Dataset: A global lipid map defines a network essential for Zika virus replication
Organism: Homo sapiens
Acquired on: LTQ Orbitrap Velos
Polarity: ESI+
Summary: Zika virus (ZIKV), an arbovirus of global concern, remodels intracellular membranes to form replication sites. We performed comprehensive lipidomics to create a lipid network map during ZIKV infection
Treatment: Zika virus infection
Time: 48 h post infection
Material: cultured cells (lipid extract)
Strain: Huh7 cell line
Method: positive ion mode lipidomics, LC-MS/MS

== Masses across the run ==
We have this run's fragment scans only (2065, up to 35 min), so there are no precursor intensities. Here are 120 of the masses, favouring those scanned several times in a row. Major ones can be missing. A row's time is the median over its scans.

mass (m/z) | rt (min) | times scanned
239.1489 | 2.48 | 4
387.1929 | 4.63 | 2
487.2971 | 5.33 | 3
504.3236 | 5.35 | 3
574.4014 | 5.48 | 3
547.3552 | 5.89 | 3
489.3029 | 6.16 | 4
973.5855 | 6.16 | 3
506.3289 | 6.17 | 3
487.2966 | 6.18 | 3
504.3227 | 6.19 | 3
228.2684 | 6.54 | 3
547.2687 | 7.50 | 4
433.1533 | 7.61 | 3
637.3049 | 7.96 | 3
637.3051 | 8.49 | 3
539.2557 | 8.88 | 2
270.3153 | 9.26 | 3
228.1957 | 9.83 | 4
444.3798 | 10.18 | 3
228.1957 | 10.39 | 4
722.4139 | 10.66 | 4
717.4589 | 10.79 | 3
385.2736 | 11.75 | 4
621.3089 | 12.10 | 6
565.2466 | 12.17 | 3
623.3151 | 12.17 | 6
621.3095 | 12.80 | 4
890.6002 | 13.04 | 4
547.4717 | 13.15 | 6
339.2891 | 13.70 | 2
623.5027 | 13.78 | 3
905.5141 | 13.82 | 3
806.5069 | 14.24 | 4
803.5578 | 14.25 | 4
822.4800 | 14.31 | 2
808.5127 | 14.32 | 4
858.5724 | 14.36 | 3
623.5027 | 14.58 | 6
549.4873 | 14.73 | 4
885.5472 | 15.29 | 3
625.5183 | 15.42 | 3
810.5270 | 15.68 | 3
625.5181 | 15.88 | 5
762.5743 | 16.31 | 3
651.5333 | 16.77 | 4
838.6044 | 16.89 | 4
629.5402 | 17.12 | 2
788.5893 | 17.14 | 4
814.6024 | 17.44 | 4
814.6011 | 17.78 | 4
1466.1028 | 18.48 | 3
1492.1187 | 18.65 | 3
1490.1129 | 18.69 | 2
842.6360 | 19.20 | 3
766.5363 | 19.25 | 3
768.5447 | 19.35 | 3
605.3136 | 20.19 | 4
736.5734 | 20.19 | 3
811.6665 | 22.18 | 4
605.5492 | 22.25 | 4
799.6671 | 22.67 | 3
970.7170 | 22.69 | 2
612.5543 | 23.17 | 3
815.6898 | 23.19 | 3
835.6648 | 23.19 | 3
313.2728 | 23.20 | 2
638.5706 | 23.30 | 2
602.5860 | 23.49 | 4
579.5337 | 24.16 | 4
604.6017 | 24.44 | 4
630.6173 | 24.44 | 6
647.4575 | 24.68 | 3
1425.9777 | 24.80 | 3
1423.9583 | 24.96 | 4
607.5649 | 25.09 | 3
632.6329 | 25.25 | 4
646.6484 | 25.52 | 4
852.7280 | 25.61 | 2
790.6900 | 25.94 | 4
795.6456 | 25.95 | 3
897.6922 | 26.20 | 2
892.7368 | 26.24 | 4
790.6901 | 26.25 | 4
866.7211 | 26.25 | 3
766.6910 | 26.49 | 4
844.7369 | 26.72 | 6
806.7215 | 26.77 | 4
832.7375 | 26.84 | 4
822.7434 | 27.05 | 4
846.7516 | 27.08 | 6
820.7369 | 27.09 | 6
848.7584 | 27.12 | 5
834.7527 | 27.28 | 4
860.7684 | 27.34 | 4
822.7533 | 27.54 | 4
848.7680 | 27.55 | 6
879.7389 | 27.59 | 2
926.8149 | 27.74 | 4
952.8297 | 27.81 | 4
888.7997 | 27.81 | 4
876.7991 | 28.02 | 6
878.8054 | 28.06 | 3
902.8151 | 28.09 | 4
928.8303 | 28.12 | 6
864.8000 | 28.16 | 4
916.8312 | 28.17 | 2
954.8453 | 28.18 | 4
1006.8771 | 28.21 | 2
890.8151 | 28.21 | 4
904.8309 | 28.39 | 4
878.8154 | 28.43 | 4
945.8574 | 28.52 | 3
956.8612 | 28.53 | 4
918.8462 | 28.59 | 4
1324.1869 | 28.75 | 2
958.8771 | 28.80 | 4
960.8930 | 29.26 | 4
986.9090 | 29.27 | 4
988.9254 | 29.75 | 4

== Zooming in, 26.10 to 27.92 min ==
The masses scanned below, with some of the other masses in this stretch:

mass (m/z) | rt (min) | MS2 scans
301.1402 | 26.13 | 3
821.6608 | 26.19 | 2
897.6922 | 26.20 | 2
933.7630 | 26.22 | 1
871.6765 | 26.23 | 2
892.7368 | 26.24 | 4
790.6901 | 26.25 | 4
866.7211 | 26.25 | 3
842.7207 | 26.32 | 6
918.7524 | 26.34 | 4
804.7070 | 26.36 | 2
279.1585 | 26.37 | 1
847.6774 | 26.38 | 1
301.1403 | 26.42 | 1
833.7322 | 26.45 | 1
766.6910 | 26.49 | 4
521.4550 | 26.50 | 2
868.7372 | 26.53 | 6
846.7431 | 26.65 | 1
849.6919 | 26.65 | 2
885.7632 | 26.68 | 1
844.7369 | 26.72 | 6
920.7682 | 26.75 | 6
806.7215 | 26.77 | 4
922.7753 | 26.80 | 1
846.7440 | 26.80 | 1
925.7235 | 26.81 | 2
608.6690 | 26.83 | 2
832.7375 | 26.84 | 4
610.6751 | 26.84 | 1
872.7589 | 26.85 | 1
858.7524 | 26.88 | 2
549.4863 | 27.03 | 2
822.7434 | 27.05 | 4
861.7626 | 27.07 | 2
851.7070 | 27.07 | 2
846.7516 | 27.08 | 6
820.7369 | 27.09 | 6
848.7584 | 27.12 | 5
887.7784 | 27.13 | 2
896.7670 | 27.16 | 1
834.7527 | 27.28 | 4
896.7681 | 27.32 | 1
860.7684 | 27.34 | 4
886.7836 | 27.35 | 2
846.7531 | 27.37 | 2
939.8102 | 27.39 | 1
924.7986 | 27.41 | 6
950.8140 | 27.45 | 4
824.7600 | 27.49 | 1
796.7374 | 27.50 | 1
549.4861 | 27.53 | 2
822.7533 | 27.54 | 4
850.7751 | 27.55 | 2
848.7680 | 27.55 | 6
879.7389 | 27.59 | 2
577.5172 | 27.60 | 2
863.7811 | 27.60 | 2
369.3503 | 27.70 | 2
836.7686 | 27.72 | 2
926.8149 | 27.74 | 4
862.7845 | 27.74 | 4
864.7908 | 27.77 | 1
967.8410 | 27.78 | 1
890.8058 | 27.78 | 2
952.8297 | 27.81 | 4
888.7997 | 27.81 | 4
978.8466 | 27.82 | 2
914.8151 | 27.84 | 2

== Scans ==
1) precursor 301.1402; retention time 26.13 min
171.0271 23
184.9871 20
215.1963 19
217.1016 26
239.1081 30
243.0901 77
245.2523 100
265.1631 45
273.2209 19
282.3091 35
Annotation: Best ion formula, uncertain: C16H22NaO4+. A better scan would help confirm this.

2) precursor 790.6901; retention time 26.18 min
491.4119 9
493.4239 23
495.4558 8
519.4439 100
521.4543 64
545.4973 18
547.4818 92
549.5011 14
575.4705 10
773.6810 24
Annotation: Composition C49H92NO6+; not identified further. Estimated probability 1.00. Class: Glycerolipids.
Peaks: 521.4543: C33H61O4+; 493.4239: C31H57O4+

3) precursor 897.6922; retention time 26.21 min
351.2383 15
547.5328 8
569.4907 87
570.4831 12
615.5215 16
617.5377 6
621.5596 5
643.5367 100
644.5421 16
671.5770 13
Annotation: Composition C57H94NaO6+; not identified further. A better scan would help confirm this.

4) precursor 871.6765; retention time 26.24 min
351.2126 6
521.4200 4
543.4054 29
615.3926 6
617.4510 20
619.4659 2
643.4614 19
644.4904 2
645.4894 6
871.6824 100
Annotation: Best ion formula, uncertain: C55H92NaO6+.
Peaks: 871.6824: C55H92NaO6+ (precursor); 645.4894: C43H65O4+; 617.4510: C39H62NaO4+; 543.4054: C34H55O5+; 521.4200: C32H57O5+; 351.2126: C18H32NaO5+

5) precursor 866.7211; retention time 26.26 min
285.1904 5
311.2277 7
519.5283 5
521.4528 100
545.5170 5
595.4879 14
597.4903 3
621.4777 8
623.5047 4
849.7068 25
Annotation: Composition C55H96NO6+; not identified further.

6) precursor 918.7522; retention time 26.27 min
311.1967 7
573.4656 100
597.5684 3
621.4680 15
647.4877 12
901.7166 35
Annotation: Ion C59H100NO6+, likely [M+NH4]+ of C59H96O6; structure open. Estimated probability 0.82.
Peaks: 647.4877: C42H65NO4+•; 573.4656: C40H61O2+

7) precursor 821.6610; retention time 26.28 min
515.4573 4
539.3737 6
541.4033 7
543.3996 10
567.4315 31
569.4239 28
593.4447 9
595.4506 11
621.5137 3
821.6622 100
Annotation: Best ion formula, uncertain: C51H90NaO6+. A better scan would help confirm this.

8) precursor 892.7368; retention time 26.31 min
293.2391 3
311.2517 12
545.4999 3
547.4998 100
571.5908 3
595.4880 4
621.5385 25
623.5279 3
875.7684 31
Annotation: Composition C57H98NO6+; not identified further. A better scan would help confirm this.

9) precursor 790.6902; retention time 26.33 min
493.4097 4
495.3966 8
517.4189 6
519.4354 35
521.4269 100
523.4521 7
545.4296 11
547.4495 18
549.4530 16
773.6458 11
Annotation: Best ion formula, uncertain: C49H92NO6+. Much of the strong signal is not assigned to this ion.

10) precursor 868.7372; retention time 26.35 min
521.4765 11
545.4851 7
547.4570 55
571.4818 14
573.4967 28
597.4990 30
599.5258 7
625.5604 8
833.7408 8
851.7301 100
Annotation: Best ion formula, uncertain: C55H98NO6+. Estimated probability 0.80. Class: Glycerolipids.
Peaks: 599.5258: C36H71O6+; 547.4570: C34H61NO4+•

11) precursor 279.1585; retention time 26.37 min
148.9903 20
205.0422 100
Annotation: Best ion formula, uncertain: C16H23O4+. Much of the strong signal is not assigned to this ion.

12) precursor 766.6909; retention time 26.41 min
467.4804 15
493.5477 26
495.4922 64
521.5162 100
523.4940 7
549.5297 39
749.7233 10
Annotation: Composition C47H92NO6+; not identified further. A better scan would help confirm this.

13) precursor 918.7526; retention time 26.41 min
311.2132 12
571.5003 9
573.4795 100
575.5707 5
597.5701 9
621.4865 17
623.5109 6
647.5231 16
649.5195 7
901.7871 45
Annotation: Composition C59H100NO6+; not identified further.

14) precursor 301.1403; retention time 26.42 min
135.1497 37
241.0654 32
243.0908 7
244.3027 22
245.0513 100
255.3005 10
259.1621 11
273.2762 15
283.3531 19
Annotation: Best ion formula, uncertain: C16H22NaO4+. A better scan would help confirm this.

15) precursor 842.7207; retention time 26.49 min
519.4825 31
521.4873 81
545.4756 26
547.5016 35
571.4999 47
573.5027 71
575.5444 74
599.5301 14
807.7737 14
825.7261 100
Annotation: Best ion formula, uncertain: C53H96NO6+.

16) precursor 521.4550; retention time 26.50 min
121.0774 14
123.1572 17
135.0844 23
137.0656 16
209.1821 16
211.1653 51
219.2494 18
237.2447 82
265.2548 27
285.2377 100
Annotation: Composition C33H61O4+; not identified further. A better scan would help confirm this. Much of the strong signal is not assigned to this ion.

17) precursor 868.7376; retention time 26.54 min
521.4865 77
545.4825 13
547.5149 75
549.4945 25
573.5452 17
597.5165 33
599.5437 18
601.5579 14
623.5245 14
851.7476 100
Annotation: Best ion formula, uncertain: C55H98NO6+.

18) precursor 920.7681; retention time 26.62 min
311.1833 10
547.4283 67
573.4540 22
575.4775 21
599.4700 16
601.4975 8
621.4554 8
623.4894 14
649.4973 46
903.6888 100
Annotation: Best ion formula, uncertain: C59H102NO6+. Much of the strong signal is not assigned to this ion.

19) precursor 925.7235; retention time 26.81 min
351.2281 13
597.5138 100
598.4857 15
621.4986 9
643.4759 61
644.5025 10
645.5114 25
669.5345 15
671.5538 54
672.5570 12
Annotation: Best ion formula, uncertain: C59H98NaO6+. A better scan would help confirm this.

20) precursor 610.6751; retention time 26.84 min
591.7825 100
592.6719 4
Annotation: Best ion formula, uncertain: C41H86NO+. What was isolated is the M+2 isotope of that ion.

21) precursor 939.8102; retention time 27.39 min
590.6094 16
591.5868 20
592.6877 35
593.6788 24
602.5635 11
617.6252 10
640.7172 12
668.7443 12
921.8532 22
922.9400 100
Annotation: Best ion formula, uncertain: C59H107N2O6+. Another ion of the same compound would help confirm this.

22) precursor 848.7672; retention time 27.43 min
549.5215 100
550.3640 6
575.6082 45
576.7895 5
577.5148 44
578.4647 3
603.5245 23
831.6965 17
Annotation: Composition C53H102NO6+; not identified further. Estimated probability 0.92. Class: Glycerolipids.
Peaks: 603.5245: C38H69NO4+•; 549.5215: C36H69O3+

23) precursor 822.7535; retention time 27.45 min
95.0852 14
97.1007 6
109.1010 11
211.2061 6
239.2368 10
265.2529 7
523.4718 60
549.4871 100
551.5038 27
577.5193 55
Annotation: [M+NH4]+ of TG 48:1, C51H96O6 (rule-based lipid annotation). Sum composition; the individual chains are not resolved.
Peaks: 577.5193: C37H69O4+; 551.5038: C35H67O4+; 549.4871: C35H65O4+; 523.4718: C33H63O4+; 265.2529: C18H33O+; 239.2368: C16H31O+; 211.2061: C14H27O+; 109.1010: C8H13+; 97.1007: C7H13+; 95.0852: C7H11+

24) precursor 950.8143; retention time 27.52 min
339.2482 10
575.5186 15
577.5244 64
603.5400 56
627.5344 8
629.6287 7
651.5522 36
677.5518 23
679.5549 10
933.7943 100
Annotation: Composition C61H108NO6+; not identified further. Estimated probability 0.94.
Peaks: 933.7943: C61H105O6+ (loss of NH3); 679.5549: C44H73NO4+•; 677.5518: C45H73O4+; 627.5344: C41H71O4+; 603.5400: C42H69NO+•; 575.5186: C41H67O+

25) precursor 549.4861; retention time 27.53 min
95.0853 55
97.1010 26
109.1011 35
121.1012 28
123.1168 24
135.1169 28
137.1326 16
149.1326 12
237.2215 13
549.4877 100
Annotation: Composition C35H65O4+; not identified further. Estimated probability 0.99.
Peaks: 549.4877: C35H65O4+ (precursor); 237.2215: C16H29O+; 149.1326: C11H17+; 137.1326: C10H17+; 135.1169: C10H15+; 123.1168: C9H15+; 121.1012: C9H13+; 109.1011: C8H13+; 97.1010: C7H13+; 95.0853: C7H11+

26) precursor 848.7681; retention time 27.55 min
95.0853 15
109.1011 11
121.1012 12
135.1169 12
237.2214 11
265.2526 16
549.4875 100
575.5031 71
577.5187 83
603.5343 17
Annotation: [M+NH4]+ of TG 50:2, C53H98O6 (rule-based lipid annotation).
Peaks: 603.5343: C39H71O4+; 577.5187: C37H69O4+; 575.5031: C37H67O4+; 549.4875: C35H65O4+; 265.2526: C18H33O+; 237.2214: C16H29O+; 135.1169: C10H15+; 121.1012: C9H13+; 109.1011: C8H13+; 95.0853: C7H11+

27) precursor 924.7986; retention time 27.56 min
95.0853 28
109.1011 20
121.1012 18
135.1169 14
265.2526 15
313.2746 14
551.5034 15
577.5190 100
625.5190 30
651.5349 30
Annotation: [M+NH4]+ of TG 56:6, C59H102O6 (rule-based lipid annotation).
Peaks: 651.5349: C43H71O4+; 625.5190: C41H69O4+; 577.5190: C37H69O4+; 551.5034: C35H67O4+; 313.2746: C19H37O3+; 265.2526: C18H33O+; 135.1169: C10H15+; 121.1012: C9H13+; 109.1011: C8H13+; 95.0853: C7H11+

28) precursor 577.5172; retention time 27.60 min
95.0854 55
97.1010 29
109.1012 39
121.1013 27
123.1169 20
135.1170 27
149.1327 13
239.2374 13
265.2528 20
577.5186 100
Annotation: Composition C37H69O4+; not identified further. Estimated probability 1.00.
Peaks: 577.5186: C37H69O4+ (precursor); 265.2528: C18H33O+; 239.2374: C16H31O+; 149.1327: C11H17+; 135.1170: C10H15+; 123.1169: C9H15+; 121.1013: C9H13+; 109.1012: C8H13+; 97.1010: C7H13+; 95.0854: C7H11+

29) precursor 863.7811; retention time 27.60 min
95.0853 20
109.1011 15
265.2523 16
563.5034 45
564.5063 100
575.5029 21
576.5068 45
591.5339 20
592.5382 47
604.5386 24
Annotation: Best ion formula, uncertain: C53H103N2O6+. Another ion of the same compound would help confirm this. Estimated probability 0.74.
Peaks: 591.5339: C38H71O4+; 575.5029: C37H67O4+; 563.5034: C36H67O4+; 265.2523: C18H33O+; 109.1011: C8H13+; 95.0853: C7H11+

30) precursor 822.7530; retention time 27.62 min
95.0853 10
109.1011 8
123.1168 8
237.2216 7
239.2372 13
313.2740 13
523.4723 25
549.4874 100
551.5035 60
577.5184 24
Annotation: Lipid: TG 48:1 (C51H96O6, [M+NH4]+).
Peaks: 577.5184: C37H69O4+; 551.5035: C35H67O4+; 549.4874: C35H65O4+; 523.4723: C33H63O4+; 313.2740: C19H37O3+; 239.2372: C16H31O+; 237.2216: C16H29O+; 123.1168: C9H15+; 109.1011: C8H13+; 95.0853: C7H11+

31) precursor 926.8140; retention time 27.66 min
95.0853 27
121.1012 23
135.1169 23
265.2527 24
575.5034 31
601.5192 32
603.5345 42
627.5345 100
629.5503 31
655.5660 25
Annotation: [M+NH4]+ of TG 56:5, C59H104O6 (rule-based lipid annotation). Only the total of carbons and double bonds is known.
Peaks: 655.5660: C43H75O4+; 629.5503: C41H73O4+; 627.5345: C41H71O4+; 603.5345: C39H71O4+; 601.5192: C39H69O4+; 575.5034: C37H67O4+; 265.2527: C18H33O+; 135.1169: C10H15+; 121.1012: C9H13+; 95.0853: C7H11+

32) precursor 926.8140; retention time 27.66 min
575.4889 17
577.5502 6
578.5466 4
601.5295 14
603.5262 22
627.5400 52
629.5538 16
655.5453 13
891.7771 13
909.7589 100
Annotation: Composition C59H108NO6+; not identified further.

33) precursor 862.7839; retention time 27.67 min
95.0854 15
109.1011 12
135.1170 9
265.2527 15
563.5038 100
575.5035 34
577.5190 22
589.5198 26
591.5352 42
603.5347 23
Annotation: Lipid: TG 51:2 (C54H100O6, [M+NH4]+). Only the total of carbons and double bonds is known.
Peaks: 603.5347: C39H71O4+; 591.5352: C38H71O4+; 589.5198: C38H69O4+; 577.5190: C37H69O4+; 575.5035: C37H67O4+; 563.5038: C36H67O4+; 265.2527: C18H33O+; 135.1170: C10H15+; 109.1011: C8H13+; 95.0854: C7H11+

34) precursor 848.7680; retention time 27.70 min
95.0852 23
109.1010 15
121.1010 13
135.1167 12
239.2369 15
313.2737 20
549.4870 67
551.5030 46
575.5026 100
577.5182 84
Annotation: Level 3: TG 50:2 | C53H98O6 | [M+NH4]+. Sum composition; the individual chains are not resolved.
Peaks: 577.5182: C37H69O4+; 575.5026: C37H67O4+; 551.5030: C35H67O4+; 549.4870: C35H65O4+; 313.2737: C19H37O3+; 239.2369: C16H31O+; 135.1167: C10H15+; 121.1010: C9H13+; 109.1010: C8H13+; 95.0852: C7H11+

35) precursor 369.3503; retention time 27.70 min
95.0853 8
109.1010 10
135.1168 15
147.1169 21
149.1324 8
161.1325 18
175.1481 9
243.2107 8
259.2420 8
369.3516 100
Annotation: Composition C27H45+; not identified further. Estimated probability 1.00.
Peaks: 369.3516: C27H45+ (precursor); 259.2420: C19H31+; 243.2107: C18H27+; 175.1481: C13H19+; 161.1325: C12H17+; 149.1324: C11H17+; 147.1169: C11H15+; 135.1168: C10H15+; 109.1010: C8H13+; 95.0853: C7H11+

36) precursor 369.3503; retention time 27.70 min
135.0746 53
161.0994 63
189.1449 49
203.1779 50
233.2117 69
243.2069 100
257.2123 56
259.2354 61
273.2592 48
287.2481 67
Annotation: Composition C27H45+; not identified further. A better scan would help confirm this. Much of the strong signal is not assigned to this ion.

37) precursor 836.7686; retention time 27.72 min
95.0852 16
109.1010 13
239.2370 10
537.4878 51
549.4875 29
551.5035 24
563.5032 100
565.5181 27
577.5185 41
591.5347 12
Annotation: triacylglycerol; TG 49:1; C52H98O6; [M+NH4]+. Only the total of carbons and double bonds is known.
Peaks: 591.5347: C38H71O4+; 577.5185: C37H69O4+; 565.5181: C36H69O4+; 563.5032: C36H67O4+; 551.5035: C35H67O4+; 549.4875: C35H65O4+; 537.4878: C34H65O4+; 239.2370: C16H31O+; 109.1010: C8H13+; 95.0852: C7H11+

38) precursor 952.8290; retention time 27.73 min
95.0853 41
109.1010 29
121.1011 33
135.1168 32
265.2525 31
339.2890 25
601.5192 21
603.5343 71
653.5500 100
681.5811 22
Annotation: triacylglycerol; TG 58:6; C61H106O6; [M+NH4]+. Sum composition; the individual chains are not resolved.
Peaks: 681.5811: C45H77O4+; 653.5500: C43H73O4+; 603.5343: C39H71O4+; 601.5192: C39H69O4+; 339.2890: C21H39O3+; 265.2525: C18H33O+; 135.1168: C10H15+; 121.1011: C9H13+; 109.1010: C8H13+; 95.0853: C7H11+

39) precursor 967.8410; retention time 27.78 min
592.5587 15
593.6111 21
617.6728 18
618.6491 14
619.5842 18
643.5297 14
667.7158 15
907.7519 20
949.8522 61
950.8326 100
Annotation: Composition C61H111N2O6+; not identified further. Another ion of the same compound would help confirm this.

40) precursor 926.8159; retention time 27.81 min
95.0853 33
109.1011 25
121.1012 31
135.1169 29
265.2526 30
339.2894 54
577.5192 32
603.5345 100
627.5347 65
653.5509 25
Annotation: Lipid: TG 56:5 (C59H104O6, [M+NH4]+).
Peaks: 653.5509: C43H73O4+; 627.5347: C41H71O4+; 603.5345: C39H71O4+; 577.5192: C37H69O4+; 339.2894: C21H39O3+; 265.2526: C18H33O+; 135.1169: C10H15+; 121.1012: C9H13+; 109.1011: C8H13+; 95.0853: C7H11+

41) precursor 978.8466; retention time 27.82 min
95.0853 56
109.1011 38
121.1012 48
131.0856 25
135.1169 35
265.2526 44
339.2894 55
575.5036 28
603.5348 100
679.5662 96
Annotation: [M+NH4]+ of TG 60:7, C63H108O6 (rule-based lipid annotation). Only the total of carbons and double bonds is known.
Peaks: 679.5662: C45H75O4+; 603.5348: C39H71O4+; 575.5036: C37H67O4+; 339.2894: C21H39O3+; 265.2526: C18H33O+; 135.1169: C10H15+; 131.0856: C10H11+; 121.1012: C9H13+; 109.1011: C8H13+; 95.0853: C7H11+

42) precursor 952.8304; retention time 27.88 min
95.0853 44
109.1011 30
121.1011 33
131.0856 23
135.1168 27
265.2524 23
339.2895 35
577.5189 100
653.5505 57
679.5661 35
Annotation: Lipid: TG 58:6 (C61H106O6, [M+NH4]+).
Peaks: 679.5661: C45H75O4+; 653.5505: C43H73O4+; 577.5189: C37H69O4+; 339.2895: C21H39O3+; 265.2524: C18H33O+; 135.1168: C10H15+; 131.0856: C10H11+; 121.1011: C9H13+; 109.1011: C8H13+; 95.0853: C7H11+

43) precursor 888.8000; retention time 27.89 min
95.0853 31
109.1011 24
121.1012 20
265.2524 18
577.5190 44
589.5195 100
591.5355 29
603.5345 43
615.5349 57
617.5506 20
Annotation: [M+NH4]+ of TG 53:3, C56H102O6 (rule-based lipid annotation).
Peaks: 617.5506: C40H73O4+; 615.5349: C40H71O4+; 603.5345: C39H71O4+; 591.5355: C38H71O4+; 589.5195: C38H69O4+; 577.5190: C37H69O4+; 265.2524: C18H33O+; 121.1012: C9H13+; 109.1011: C8H13+; 95.0853: C7H11+

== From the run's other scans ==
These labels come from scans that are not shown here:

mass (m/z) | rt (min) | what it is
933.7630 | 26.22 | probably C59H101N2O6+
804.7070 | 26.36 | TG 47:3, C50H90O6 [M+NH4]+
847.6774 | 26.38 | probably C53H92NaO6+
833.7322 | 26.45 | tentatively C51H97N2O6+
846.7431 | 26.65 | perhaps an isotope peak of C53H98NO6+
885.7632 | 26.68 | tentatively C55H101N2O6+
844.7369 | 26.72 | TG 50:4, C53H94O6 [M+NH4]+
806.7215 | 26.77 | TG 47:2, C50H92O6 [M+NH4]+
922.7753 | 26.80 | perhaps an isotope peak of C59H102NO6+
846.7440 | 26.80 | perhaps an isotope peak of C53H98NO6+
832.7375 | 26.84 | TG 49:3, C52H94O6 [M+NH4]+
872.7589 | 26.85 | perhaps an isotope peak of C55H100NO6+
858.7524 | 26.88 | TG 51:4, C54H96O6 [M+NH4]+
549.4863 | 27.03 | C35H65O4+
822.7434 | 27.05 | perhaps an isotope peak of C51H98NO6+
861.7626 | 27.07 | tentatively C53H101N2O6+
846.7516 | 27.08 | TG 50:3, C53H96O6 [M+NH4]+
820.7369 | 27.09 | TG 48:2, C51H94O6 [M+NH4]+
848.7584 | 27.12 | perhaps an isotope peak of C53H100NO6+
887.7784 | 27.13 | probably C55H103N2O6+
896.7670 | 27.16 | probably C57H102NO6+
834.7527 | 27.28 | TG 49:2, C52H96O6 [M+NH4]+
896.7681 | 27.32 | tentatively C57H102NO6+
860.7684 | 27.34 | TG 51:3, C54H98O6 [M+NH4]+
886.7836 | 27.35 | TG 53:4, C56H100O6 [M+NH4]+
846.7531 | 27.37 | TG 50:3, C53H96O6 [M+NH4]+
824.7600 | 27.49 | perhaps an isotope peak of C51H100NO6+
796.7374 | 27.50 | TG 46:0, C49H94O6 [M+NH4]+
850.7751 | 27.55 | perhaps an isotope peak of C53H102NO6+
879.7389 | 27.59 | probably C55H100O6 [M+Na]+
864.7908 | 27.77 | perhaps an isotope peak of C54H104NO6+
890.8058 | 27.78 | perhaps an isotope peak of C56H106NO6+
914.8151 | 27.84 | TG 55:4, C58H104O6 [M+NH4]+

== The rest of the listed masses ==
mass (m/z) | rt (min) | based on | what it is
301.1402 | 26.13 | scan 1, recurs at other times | tentatively C16H22NaO4+ (perhaps background, or a peak's tail)
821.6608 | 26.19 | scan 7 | tentatively C51H90NaO6+
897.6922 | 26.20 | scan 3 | probably C57H94NaO6+
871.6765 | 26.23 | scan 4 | tentatively C55H92NaO6+
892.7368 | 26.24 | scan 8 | probably C57H98NO6+
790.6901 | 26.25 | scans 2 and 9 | C49H92NO6+
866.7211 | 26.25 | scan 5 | probably C55H96NO6+
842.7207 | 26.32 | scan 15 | tentatively C53H96NO6+
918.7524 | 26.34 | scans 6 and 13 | probably C59H96O6 [M+NH4]+
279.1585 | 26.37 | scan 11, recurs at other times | tentatively C16H23O4+ (the spectrum may be mixed) (perhaps background, or a peak's tail)
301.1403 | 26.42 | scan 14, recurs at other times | tentatively C16H22NaO4+ (perhaps background, or a peak's tail)
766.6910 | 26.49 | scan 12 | probably C47H92NO6+
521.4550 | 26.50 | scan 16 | probably C33H61O4+ (the spectrum may be mixed)
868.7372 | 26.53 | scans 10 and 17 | tentatively C55H98NO6+
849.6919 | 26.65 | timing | probably [M+Na]+ of the molecule that gives 844.7369 (TG 50:4)
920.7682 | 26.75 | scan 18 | tentatively C59H102NO6+ (the spectrum may be mixed)
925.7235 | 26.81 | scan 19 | tentatively C59H98NaO6+
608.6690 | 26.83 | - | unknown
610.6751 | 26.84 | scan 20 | perhaps an isotope peak of C41H86NO+
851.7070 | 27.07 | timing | probably [M+Na]+ of the molecule that gives 846.7516 (TG 50:3)
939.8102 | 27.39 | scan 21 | tentatively C59H107N2O6+
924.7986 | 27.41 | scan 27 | TG 56:6, C59H102O6 [M+NH4]+
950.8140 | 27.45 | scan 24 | C61H108NO6+
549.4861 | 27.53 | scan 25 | C35H65O4+
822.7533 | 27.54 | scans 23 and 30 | TG 48:1, C51H96O6 [M+NH4]+
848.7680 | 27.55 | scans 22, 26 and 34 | TG 50:2, C53H98O6 [M+NH4]+
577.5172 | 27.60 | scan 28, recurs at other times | C37H69O4+ (perhaps background, or a peak's tail)
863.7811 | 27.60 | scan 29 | tentatively C53H103N2O6+
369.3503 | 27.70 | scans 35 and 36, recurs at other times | C27H45+ (perhaps background, or a peak's tail)
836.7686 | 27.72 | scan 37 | TG 49:1, C52H98O6 [M+NH4]+
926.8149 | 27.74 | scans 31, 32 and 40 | TG 56:5, C59H104O6 [M+NH4]+
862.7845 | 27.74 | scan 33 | TG 51:2, C54H100O6 [M+NH4]+
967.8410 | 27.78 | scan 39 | probably C61H111N2O6+
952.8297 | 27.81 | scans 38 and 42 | TG 58:6, C61H106O6 [M+NH4]+
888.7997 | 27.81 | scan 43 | TG 53:3, C56H102O6 [M+NH4]+
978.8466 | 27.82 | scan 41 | TG 60:7, C63H108O6 [M+NH4]+

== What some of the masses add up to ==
- At 26.72 min, 2 masses probably come from one molecule, TG 50:4 (C53H94O6): 844.7369 [M+NH4]+ and 849.6919 [M+Na]+.
- At 27.08 min, 2 masses probably come from one molecule, TG 50:3 (C53H96O6): 846.7516 [M+NH4]+ and 851.7070 [M+Na]+.